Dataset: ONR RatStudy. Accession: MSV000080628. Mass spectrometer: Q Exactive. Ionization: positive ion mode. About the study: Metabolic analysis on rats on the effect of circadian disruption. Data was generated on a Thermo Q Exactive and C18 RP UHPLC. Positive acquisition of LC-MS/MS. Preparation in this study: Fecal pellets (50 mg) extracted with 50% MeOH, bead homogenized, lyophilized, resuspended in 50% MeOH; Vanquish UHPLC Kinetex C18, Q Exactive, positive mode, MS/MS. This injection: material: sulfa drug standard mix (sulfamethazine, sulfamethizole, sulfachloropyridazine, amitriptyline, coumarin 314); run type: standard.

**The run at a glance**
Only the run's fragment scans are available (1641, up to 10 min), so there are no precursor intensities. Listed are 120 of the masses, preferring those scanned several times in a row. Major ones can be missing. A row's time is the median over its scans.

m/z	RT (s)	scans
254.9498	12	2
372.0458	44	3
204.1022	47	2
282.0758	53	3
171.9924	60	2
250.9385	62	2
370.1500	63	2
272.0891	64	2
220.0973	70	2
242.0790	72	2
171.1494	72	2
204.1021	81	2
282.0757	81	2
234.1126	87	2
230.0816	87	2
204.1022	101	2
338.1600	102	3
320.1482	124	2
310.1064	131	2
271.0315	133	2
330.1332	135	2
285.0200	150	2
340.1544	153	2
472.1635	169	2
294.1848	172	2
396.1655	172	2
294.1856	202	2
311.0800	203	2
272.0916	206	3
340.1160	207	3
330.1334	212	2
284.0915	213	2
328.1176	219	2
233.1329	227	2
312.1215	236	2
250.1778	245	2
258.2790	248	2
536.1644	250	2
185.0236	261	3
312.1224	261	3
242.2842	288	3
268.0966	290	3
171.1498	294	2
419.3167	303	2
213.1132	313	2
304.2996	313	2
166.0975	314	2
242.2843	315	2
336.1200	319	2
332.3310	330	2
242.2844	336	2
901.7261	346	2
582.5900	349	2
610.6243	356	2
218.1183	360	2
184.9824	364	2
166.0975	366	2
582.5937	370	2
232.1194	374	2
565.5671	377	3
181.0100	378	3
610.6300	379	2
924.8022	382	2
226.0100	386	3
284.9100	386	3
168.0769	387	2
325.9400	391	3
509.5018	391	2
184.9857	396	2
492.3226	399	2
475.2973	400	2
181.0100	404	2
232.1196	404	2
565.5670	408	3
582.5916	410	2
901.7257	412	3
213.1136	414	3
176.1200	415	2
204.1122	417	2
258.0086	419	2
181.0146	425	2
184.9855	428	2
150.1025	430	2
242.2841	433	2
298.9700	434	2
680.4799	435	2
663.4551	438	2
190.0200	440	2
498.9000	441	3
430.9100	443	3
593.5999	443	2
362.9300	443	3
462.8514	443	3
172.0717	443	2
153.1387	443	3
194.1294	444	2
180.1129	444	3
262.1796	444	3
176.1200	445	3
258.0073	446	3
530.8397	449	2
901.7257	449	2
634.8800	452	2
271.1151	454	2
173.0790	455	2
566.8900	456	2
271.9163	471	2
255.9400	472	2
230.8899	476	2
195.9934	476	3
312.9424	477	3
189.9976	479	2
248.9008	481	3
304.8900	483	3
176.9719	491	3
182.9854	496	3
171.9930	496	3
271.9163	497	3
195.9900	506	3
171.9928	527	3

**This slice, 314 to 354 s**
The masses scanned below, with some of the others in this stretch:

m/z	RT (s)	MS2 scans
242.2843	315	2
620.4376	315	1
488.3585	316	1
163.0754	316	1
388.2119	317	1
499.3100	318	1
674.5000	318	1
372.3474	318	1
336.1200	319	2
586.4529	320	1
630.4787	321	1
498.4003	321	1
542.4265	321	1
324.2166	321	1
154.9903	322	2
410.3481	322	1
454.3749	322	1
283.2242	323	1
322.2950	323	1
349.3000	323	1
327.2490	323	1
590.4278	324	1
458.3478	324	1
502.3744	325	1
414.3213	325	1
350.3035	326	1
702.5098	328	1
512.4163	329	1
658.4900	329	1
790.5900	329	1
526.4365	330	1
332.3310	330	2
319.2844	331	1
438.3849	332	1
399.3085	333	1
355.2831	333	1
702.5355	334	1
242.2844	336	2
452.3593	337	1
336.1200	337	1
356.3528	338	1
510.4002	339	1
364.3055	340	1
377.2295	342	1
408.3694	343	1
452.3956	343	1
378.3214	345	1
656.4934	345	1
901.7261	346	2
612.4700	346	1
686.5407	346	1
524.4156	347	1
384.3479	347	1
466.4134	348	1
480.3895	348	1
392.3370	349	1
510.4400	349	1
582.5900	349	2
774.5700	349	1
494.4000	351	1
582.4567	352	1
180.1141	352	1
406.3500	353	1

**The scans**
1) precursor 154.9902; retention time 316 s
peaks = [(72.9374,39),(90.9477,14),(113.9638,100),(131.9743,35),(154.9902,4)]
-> Reads as inorganic or metal-containing ion. Confidence 0.80.

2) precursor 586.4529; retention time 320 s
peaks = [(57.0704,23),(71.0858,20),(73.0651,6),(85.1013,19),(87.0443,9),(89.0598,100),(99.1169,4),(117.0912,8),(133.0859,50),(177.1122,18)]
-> [M+NH4]+ of C29H60O10; a weak lead is CCCCCCCCCCCOCCOCCOCCOCCOCCOCCOCCOCCOCCO or something close to it. Confidence 0.52. Class: Organooxygen compounds.
Peak formulas, by exact mass:
- 57.0704 C4H9+
- 71.0858 C5H11+
- 73.0651 C4H9O+
- 85.1013 C6H13+
- 87.0443 C4H7O2+
- 89.0598 C4H9O2+
- 99.1169 C7H15+
- 117.0912 C6H13O2+
- 133.0859 C6H13O3+
- 177.1122 C8H17O4+

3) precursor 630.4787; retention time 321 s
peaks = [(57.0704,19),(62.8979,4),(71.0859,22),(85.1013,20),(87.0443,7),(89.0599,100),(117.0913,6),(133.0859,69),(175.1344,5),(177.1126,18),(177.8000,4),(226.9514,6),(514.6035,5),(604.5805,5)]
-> [M+NH4]+ of C31H64O11; a weak lead is CCCCCCCCCCCOCCOCCOCCOCCOCCOCCOCCOCCOCCOCCO or something close to it. Confidence 0.59. Class: Organooxygen compounds.
Peak formulas, by exact mass:
- 57.0704 C4H9+
- 71.0859 C5H11+
- 85.1013 C6H13+
- 87.0443 C4H7O2+
- 89.0599 C4H9O2+
- 117.0913 C6H13O2+
- 133.0859 C6H13O3+
- 177.1126 C8H17O4+

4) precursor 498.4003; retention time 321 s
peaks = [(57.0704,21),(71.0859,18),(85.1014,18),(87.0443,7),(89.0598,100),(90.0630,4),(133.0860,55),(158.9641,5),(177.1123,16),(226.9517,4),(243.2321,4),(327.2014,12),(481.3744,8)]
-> [M+NH4]+ of C25H52O8; a weak lead is CCCCCCCCCCCOCCOCCOCCOCCOCCOCCOCCO or something close to it. Confidence 0.54. Class: Organooxygen compounds.
Peak formulas, by exact mass:
- 57.0704 C4H9+
- 71.0859 C5H11+
- 85.1014 C6H13+
- 87.0443 C4H7O2+
- 89.0598 C4H9O2+
- 133.0860 C6H13O3+
- 177.1123 C8H17O4+
- 243.2321 C15H31O2+
- 327.2014 C14H31O8+
- 481.3744 C25H53O8+ loss of NH3

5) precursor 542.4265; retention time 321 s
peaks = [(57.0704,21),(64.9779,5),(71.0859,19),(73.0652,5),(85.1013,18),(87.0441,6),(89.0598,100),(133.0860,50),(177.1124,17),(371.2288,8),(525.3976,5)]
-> [M+NH4]+ of C27H56O9; a weak lead is CCCCCCCCCCCOCCOCCOCCOCCOCCOCCOCCOCCO or something close to it. Confidence 0.60. Class: Organooxygen compounds.
Peak formulas, by exact mass:
- 57.0704 C4H9+
- 71.0859 C5H11+
- 73.0652 C4H9O+
- 85.1013 C6H13+
- 87.0441 C4H7O2+
- 89.0598 C4H9O2+
- 133.0860 C6H13O3+
- 177.1124 C8H17O4+
- 371.2288 C16H35O9+
- 525.3976 C27H57O9+ loss of NH3

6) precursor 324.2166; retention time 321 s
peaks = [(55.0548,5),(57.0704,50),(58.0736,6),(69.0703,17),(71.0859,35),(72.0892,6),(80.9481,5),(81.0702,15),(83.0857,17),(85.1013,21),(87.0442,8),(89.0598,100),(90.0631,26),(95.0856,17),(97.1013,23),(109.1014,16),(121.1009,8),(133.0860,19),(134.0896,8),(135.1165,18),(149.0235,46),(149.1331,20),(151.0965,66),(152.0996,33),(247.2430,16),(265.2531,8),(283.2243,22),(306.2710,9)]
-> Best ion formula, uncertain: C18H30NO4+. Confidence 0.63.
Peak formulas, by exact mass:
- 55.0548 C4H7+
- 57.0704 C4H9+
- 69.0703 C5H9+
- 71.0859 C5H11+
- 81.0702 C6H9+
- 83.0857 C6H11+
- 85.1013 C6H13+
- 87.0442 C4H7O2+
- 95.0856 C7H11+
- 97.1013 C7H13+
- 109.1014 C8H13+
- 121.1009 C9H13+
- 135.1165 C10H15+
- 149.0235 C8H5O3+
- 149.1331 C11H17+
- 151.0965 C6H15O4+

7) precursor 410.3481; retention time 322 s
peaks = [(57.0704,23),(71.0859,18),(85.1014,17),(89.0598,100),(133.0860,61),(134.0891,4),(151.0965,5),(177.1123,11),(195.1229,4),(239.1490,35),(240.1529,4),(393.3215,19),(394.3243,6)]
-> [M+NH4]+ of C21H44O6; a weak lead is 2-[2-[2-[2-(2-undecoxyethoxy)ethoxy]ethoxy]ethoxy]ethanol, CCCCCCCCCCCOCCOCCOCCOCCOCCO or something close to it. Confidence 0.57. Class: Organooxygen compounds.
Peak formulas, by exact mass:
- 57.0704 C4H9+
- 71.0859 C5H11+
- 85.1014 C6H13+
- 151.0965 C6H15O4+
- 195.1229 C8H19O5+
- 239.1490 C10H23O6+
- 393.3215 C21H45O6+ loss of NH3

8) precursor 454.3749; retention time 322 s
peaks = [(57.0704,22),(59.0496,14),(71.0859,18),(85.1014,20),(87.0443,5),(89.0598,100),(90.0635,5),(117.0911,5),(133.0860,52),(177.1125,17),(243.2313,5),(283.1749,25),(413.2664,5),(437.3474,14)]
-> [M+NH4]+ of C23H48O7; a weak lead is CCCCCCCCCCCOCCOCCOCCOCCOCCOCCO or something close to it. Confidence 0.67. Class: Organooxygen compounds.
Peak formulas, by exact mass:
- 57.0704 C4H9+
- 59.0496 C3H7O+
- 71.0859 C5H11+
- 85.1014 C6H13+
- 87.0443 C4H7O2+
- 89.0598 C4H9O2+
- 117.0911 C6H13O2+
- 133.0860 C6H13O3+
- 177.1125 C8H17O4+
- 243.2313 C15H31O2+
- 283.1749 C12H27O7+
- 437.3474 C23H49O7+ loss of NH3

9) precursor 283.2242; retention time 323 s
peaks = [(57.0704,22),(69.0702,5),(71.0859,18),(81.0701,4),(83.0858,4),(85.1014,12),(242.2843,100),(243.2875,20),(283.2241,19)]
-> Fragments with one fitting formula: 85.1014 C6H13+, 71.0859 C5H11+, 57.0704 C4H9+.

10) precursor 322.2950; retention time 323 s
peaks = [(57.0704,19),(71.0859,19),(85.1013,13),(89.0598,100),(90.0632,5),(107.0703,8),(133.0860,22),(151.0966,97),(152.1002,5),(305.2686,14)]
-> [M+NH4]+ of C17H36O4; probably 2-[2-(2-undecoxyethoxy)ethoxy]ethanol, CCCCCCCCCCCOCCOCCOCCO or a near isomer. Confidence 0.72. Class: Organooxygen compounds.
Peak formulas, by exact mass:
- 57.0704 C4H9+
- 71.0859 C5H11+
- 85.1013 C6H13+
- 107.0703 C4H11O3+
- 151.0966 C6H15O4+
- 305.2686 C17H37O4+ loss of NH3

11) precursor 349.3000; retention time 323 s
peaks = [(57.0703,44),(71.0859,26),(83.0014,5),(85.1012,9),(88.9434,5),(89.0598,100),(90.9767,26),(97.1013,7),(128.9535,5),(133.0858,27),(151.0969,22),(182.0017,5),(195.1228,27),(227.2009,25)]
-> Fragments with one fitting formula: 97.1013 C7H13+, 89.0598 C4H9O2+, 85.1012 C6H13+, 71.0859 C5H11+, 57.0703 C4H9+. Commonly read as 89.0598 (polyethylene glycol unit), though other structures fit.

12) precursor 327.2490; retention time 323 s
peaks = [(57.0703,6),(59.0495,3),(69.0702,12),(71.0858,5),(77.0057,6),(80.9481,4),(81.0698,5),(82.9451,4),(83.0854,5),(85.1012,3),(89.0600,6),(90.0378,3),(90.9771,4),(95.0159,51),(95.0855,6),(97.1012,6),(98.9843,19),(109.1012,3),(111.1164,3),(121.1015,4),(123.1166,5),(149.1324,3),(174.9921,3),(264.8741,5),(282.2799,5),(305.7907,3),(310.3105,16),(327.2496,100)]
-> Elutes with scan 10, and the two masses fit one molecule, C17H36O4, as [M+NH4]+ there and [M+Na]+ here. That would make the ion C17H36NaO4+.

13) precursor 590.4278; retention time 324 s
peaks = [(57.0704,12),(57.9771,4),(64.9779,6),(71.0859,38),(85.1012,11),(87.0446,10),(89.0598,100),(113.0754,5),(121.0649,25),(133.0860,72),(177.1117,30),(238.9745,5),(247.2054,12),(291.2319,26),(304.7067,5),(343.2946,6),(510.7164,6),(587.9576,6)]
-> [M+NH4]+ of C31H56O9; a weak lead is CCCCCCCCCc1ccc(OCCOCCOCCOCCOCCOCCOCCOCCO)cc1 or something close to it. Confidence 0.53. Class: Phenol ethers.
Peak formulas, by exact mass:
- 57.0704 C4H9+
- 71.0859 C5H11+
- 85.1012 C6H13+
- 87.0446 C4H7O2+
- 121.0649 C8H9O+
- 247.2054 C17H27O+
- 291.2319 C19H31O2+
Candidates for C31H56O9 [M+NH4]+, with the chance of each:
- CCCCCCCCCc1ccc(OCCOCCOCCOCCOCCOCCOCCOCCO)cc1: 0.42
- CCCCCCC(C)(C)c1ccc(OCCOCCOCCOCCOCCOCCOCCOCCO)cc1: 0.07
- CCC(C)CCC(CC)c1ccc(OCCOCCOCCOCCOCCOCCOCCOCCO)cc1: 0.03
- not listed: 0.48

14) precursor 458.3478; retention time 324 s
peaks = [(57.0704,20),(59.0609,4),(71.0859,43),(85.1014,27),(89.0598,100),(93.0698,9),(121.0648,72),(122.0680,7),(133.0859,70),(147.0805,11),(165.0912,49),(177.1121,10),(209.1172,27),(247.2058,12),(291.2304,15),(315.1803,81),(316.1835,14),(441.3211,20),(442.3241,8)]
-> Ion C25H48NO6+, likely [M+NH4]+ of C25H44O6; structure open. Confidence 0.98. Class: Benzene and substituted derivatives.
Peak formulas, by exact mass:
- 57.0704 C4H9+
- 71.0859 C5H11+
- 85.1014 C6H13+
- 93.0698 C7H9+
- 121.0648 C8H9O+
- 147.0805 C10H11O+
- 165.0912 C10H13O2+
- 209.1172 C12H17O3+
- 247.2058 C17H27O+
- 315.1803 C16H27O6+
- 441.3211 C25H45O6+ loss of NH3
Candidates for C25H44O6 [M+NH4]+, with the chance of each:
- CCCCCCC(C)(C)c1ccc(OCCOCCOCCOCCOCCO)cc1: 0.28
- CCCCCCCCCc1ccc(OCCOCCOCCOCCOCCO)cc1: 0.14
- not listed: 0.58

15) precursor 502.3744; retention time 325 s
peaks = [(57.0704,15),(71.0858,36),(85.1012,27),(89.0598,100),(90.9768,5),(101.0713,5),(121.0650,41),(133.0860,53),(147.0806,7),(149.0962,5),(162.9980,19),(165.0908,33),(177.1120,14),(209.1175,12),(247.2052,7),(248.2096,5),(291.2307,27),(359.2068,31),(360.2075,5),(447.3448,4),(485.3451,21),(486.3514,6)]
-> Ion C27H52NO7+, likely [M+NH4]+ of C27H48O7; structure open. Confidence 0.96. Class: Benzene and substituted derivatives.
Peak formulas, by exact mass:
- 57.0704 C4H9+
- 71.0858 C5H11+
- 85.1012 C6H13+
- 121.0650 C8H9O+
- 147.0806 C10H11O+
- 149.0962 C10H13O+
- 165.0908 C10H13O2+
- 209.1175 C12H17O3+
- 247.2052 C17H27O+
- 359.2068 C18H31O7+
- 485.3451 C27H49O7+ loss of NH3
Candidates for C27H48O7 [M+NH4]+, with the chance of each:
- CCCCCCC(C)(C)c1ccc(OCCOCCOCCOCCOCCOCCO)cc1: 0.21
- CCCCCCCCCc1ccc(OCCOCCOCCOCCOCCOCCO)cc1: 0.14
- not listed: 0.65

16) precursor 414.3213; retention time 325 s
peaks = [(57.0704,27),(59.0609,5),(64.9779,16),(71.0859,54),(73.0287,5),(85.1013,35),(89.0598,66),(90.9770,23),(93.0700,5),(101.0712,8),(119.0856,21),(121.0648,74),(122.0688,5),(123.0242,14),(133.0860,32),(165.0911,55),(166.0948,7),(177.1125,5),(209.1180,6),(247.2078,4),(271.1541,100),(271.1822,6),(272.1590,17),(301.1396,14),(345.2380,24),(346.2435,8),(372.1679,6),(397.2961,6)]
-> [M+NH4]+ of C23H40O5; a weak lead is nonoxynol 4, CCCCCCCCCc1ccc(OCCOCCOCCOCCO)cc1 or something close to it. Confidence 0.51.
Peak formulas, by exact mass:
- 57.0704 C4H9+
- 71.0859 C5H11+
- 73.0287 C3H5O2+
- 85.1013 C6H13+
- 93.0700 C7H9+
- 119.0856 C9H11+
- 121.0648 C8H9O+
- 165.0911 C10H13O2+
- 209.1180 C12H17O3+
- 271.1541 C14H23O5+
- 397.2961 C23H41O5+ loss of NH3

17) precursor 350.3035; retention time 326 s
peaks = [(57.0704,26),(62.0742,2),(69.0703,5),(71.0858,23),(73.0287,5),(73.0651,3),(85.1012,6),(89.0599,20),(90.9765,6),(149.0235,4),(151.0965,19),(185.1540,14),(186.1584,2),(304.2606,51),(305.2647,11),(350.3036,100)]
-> Ion C20H41NNaO2+, likely [M+Na]+ of C20H41NO2; structure open. This ion alone may not settle the call. Confidence 0.78.
Peak formulas, by exact mass:
- 57.0704 C4H9+
- 69.0703 C5H9+
- 71.0858 C5H11+
- 73.0287 C3H5O2+
- 73.0651 C4H9O+
- 85.1012 C6H13+
- 185.1540 C11H21O2+
- 304.2606 C18H35NNaO+ loss of C2H6O
- 350.3036 precursor

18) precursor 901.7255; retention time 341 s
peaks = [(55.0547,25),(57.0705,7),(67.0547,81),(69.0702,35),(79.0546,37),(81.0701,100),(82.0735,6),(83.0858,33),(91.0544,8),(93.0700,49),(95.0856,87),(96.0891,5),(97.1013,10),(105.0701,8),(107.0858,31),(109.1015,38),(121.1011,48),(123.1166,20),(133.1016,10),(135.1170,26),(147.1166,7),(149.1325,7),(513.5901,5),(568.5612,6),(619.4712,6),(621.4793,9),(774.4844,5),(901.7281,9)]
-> Best ion formula, uncertain: C57H98NaO6+.
Peak formulas, by exact mass:
- 55.0547 C4H7+
- 57.0705 C4H9+
- 67.0547 C5H7+
- 69.0702 C5H9+
- 79.0546 C6H7+
- 81.0701 C6H9+
- 83.0858 C6H11+
- 91.0544 C7H7+
- 93.0700 C7H9+
- 95.0856 C7H11+
- 97.1013 C7H13+
- 105.0701 C8H9+
- 107.0858 C8H11+
- 109.1015 C8H13+
- 121.1011 C9H13+
- 123.1166 C9H15+
- 133.1016 C10H13+
- 135.1170 C10H15+
- 147.1166 C11H15+
- 149.1325 C11H17+
- 901.7281 precursor

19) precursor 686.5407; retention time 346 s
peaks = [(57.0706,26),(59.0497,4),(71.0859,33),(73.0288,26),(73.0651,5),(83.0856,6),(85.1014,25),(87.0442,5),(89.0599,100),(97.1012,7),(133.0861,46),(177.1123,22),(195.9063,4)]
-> [M+NH4]+ of C35H72O11; a weak lead is CCCCCCCCCCCCCCCOCCOCCOCCOCCOCCOCCOCCOCCOCCOCCO or something close to it. Confidence 0.52. Class: Organooxygen compounds.
Peak formulas, by exact mass:
- 57.0706 C4H9+
- 59.0497 C3H7O+
- 71.0859 C5H11+
- 73.0288 C3H5O2+
- 73.0651 C4H9O+
- 83.0856 C6H11+
- 85.1014 C6H13+
- 87.0442 C4H7O2+
- 89.0599 C4H9O2+
- 97.1012 C7H13+
- 133.0861 C6H13O3+
- 177.1123 C8H17O4+
Candidates for C35H72O11 [M+NH4]+, with the chance of each:
- CCCCCCCCCCCCCCCOCCOCCOCCOCCOCCOCCOCCOCCOCCOCCO: 0.40
- not listed: 0.60

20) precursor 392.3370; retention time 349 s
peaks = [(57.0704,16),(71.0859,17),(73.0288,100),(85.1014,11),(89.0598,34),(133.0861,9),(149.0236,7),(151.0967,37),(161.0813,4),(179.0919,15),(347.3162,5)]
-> Ion C21H46NO5+, likely [M+NH4]+ of C21H42O5; structure open. Confidence 0.73.
Peak formulas, by exact mass:
- 57.0704 C4H9+
- 71.0859 C5H11+
- 73.0288 C3H5O2+
- 85.1014 C6H13+
- 151.0967 C6H15O4+
- 161.0813 C7H13O4+
- 179.0919 C7H15O5+
- 347.3162 C20H43O4+ loss of CH3NO
Candidates for C21H42O5 [M+NH4]+, with the chance of each:
- CCCCCCCCCCCCCCOCCOCCOCCOC=O (in silico): 0.17
- not listed: 0.83

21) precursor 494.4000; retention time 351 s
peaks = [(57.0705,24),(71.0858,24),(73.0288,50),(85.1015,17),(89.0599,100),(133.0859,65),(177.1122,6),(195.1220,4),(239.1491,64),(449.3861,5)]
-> Fragments with one fitting formula: 89.0599 C4H9O2+, 85.1015 C6H13+, 73.0288 C3H5O2+, 71.0858 C5H11+, 57.0705 C4H9+. Commonly read as 89.0599 (polyethylene glycol unit), though other structures fit.

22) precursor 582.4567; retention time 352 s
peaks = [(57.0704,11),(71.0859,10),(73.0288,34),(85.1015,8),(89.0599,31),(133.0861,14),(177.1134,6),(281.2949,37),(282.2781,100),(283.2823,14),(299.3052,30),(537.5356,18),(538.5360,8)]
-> Best ion formula, uncertain: C30H64NO9+. Confidence 0.56.
Peak formulas, by exact mass:
- 57.0704 C4H9+
- 71.0859 C5H11+
- 73.0288 C3H5O2+
- 85.1015 C6H13+
- 89.0599 C4H9O2+
- 133.0861 C6H13O3+
- 177.1134 C8H17O4+
- 282.2781 C18H36NO+

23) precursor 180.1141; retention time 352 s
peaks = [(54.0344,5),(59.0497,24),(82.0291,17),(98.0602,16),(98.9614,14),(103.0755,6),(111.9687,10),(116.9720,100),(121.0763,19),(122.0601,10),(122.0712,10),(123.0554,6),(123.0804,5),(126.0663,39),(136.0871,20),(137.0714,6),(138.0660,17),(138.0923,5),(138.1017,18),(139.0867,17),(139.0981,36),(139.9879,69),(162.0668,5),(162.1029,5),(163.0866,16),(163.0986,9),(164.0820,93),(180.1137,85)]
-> Best ion formula, uncertain: C9H14N3O+. Confidence 0.81.
Peak formulas, by exact mass:
- 54.0344 C3H4N+
- 59.0497 C3H7O+
- 82.0291 C4H4NO+ loss of C5H10N2
- 98.0602 C5H8NO+ loss of C4H6N2
- 121.0763 C7H9N2+ loss of C2H5NO
- 122.0601 C7H8NO+ loss of C2H6N2
- 122.0712 C6H8N3+ loss of C3H6O
- 123.0554 C6H7N2O+ loss of C3H7N
- 123.0804 C8H11O+ loss of CH3N3
- 126.0663 C5H8N3O+ loss of C4H6
- 136.0871 C7H10N3+ loss of C2H4O
- 137.0714 C7H9N2O+ loss of C2H5N
- 138.0660 C6H8N3O+ loss of C3H6
- 138.0923 C8H12NO+ loss of CH2N2
- 138.1017 C7H12N3+ loss of C2H2O
- 139.0867 C7H11N2O+ loss of C2H3N
- 162.1029 C9H12N3+ loss of H2O
- 163.0866 C9H11N2O+ loss of NH3
- 164.0820 C8H10N3O+ loss of CH4
- 180.1137 precursor

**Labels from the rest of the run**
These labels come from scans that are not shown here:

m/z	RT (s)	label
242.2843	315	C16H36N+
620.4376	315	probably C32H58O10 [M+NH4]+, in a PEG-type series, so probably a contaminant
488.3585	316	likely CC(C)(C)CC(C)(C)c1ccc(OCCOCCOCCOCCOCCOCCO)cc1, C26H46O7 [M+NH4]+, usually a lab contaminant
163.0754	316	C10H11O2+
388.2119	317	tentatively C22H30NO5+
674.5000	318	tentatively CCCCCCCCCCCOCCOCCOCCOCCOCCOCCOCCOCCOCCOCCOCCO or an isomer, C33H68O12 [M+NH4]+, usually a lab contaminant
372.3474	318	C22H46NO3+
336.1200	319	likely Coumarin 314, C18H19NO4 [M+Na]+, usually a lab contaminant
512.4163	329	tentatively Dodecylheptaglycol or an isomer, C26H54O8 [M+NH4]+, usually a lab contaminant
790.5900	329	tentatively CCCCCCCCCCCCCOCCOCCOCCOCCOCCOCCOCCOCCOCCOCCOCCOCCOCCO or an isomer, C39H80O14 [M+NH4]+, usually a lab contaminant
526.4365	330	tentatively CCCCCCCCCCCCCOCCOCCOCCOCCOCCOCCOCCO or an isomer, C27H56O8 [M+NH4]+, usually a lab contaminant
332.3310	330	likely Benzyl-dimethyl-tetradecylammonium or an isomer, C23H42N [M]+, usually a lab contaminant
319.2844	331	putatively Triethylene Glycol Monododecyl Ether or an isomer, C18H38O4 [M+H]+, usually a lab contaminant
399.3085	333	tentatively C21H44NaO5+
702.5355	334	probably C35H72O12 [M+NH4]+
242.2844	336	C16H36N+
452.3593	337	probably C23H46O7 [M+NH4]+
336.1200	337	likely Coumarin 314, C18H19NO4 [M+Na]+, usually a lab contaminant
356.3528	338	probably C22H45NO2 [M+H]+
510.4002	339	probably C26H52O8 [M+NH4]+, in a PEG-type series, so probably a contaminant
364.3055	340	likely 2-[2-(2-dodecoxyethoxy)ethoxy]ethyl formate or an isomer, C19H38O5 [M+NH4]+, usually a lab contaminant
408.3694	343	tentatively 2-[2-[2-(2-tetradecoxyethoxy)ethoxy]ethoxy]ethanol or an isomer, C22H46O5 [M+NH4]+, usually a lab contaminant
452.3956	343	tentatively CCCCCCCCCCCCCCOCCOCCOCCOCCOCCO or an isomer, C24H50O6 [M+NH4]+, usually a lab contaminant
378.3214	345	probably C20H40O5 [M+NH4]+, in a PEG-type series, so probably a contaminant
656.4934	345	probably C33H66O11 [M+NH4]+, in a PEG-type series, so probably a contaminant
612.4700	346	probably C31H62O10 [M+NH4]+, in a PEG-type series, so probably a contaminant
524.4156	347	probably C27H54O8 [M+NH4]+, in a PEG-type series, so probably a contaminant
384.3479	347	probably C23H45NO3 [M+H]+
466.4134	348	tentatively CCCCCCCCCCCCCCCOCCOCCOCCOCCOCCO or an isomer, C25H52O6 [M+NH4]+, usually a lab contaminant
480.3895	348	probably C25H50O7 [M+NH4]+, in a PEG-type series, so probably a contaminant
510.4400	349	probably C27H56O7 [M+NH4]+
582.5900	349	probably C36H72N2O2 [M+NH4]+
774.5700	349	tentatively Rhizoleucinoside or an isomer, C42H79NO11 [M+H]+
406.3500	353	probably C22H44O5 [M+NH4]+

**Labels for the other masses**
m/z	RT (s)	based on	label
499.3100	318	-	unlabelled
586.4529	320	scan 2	tentatively CCCCCCCCCCCOCCOCCOCCOCCOCCOCCOCCOCCOCCO or an isomer, C29H60O10 [M+NH4]+, usually a lab contaminant
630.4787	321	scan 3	tentatively CCCCCCCCCCCOCCOCCOCCOCCOCCOCCOCCOCCOCCOCCO or an isomer, C31H64O11 [M+NH4]+, usually a lab contaminant
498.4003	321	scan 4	tentatively CCCCCCCCCCCOCCOCCOCCOCCOCCOCCOCCO or an isomer, C25H52O8 [M+NH4]+, usually a lab contaminant
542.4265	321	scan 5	tentatively CCCCCCCCCCCOCCOCCOCCOCCOCCOCCOCCOCCO or an isomer, C27H56O9 [M+NH4]+, usually a lab contaminant
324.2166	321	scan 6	tentatively C18H30NO4+
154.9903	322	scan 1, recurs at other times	probably an inorganic or metal-containing ion (perhaps background, or a peak's tail)
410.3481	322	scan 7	tentatively 2-[2-[2-[2-(2-undecoxyethoxy)ethoxy]ethoxy]ethoxy]ethanol or an isomer, C21H44O6 [M+NH4]+, usually a lab contaminant
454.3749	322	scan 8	tentatively CCCCCCCCCCCOCCOCCOCCOCCOCCOCCO or an isomer, C23H48O7 [M+NH4]+, usually a lab contaminant
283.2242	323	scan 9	unlabelled
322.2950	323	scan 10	likely 2-[2-(2-undecoxyethoxy)ethoxy]ethanol or an isomer, C17H36O4 [M+NH4]+, usually a lab contaminant
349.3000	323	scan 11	unlabelled
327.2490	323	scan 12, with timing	probably [M+Na]+ of the molecule that gives 322.2950 (likely 2-[2-(2-undecoxyethoxy)ethoxy]ethanol or an isomer), usually a lab contaminant
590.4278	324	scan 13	tentatively CCCCCCCCCc1ccc(OCCOCCOCCOCCOCCOCCOCCOCCO)cc1 or an isomer, C31H56O9 [M+NH4]+, usually a lab contaminant
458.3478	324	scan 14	probably C25H44O6 [M+NH4]+, in a PEG-type series, so probably a contaminant
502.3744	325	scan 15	probably C27H48O7 [M+NH4]+, in a PEG-type series, so probably a contaminant
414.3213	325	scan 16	tentatively nonoxynol 4 or an isomer, C23H40O5 [M+NH4]+, usually a lab contaminant
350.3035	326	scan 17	probably C20H41NO2 [M+Na]+
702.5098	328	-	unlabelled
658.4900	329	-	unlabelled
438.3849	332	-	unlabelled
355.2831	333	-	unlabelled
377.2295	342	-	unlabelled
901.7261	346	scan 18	tentatively C57H98NaO6+
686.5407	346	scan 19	tentatively CCCCCCCCCCCCCCCOCCOCCOCCOCCOCCOCCOCCOCCOCCOCCO or an isomer, C35H72O11 [M+NH4]+, usually a lab contaminant
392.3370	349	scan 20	probably C21H42O5 [M+NH4]+, in a PEG-type series, so probably a contaminant
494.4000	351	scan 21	unlabelled
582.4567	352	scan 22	tentatively C30H64NO9+
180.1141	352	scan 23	tentatively C9H14N3O+

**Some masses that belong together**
- At 323 s, 2 masses probably come from one molecule, likely 2-[2-(2-undecoxyethoxy)ethoxy]ethanol or an isomer (C17H36O4), usually a lab contaminant: 322.2950 [M+NH4]+ and 327.2490 [M+Na]+.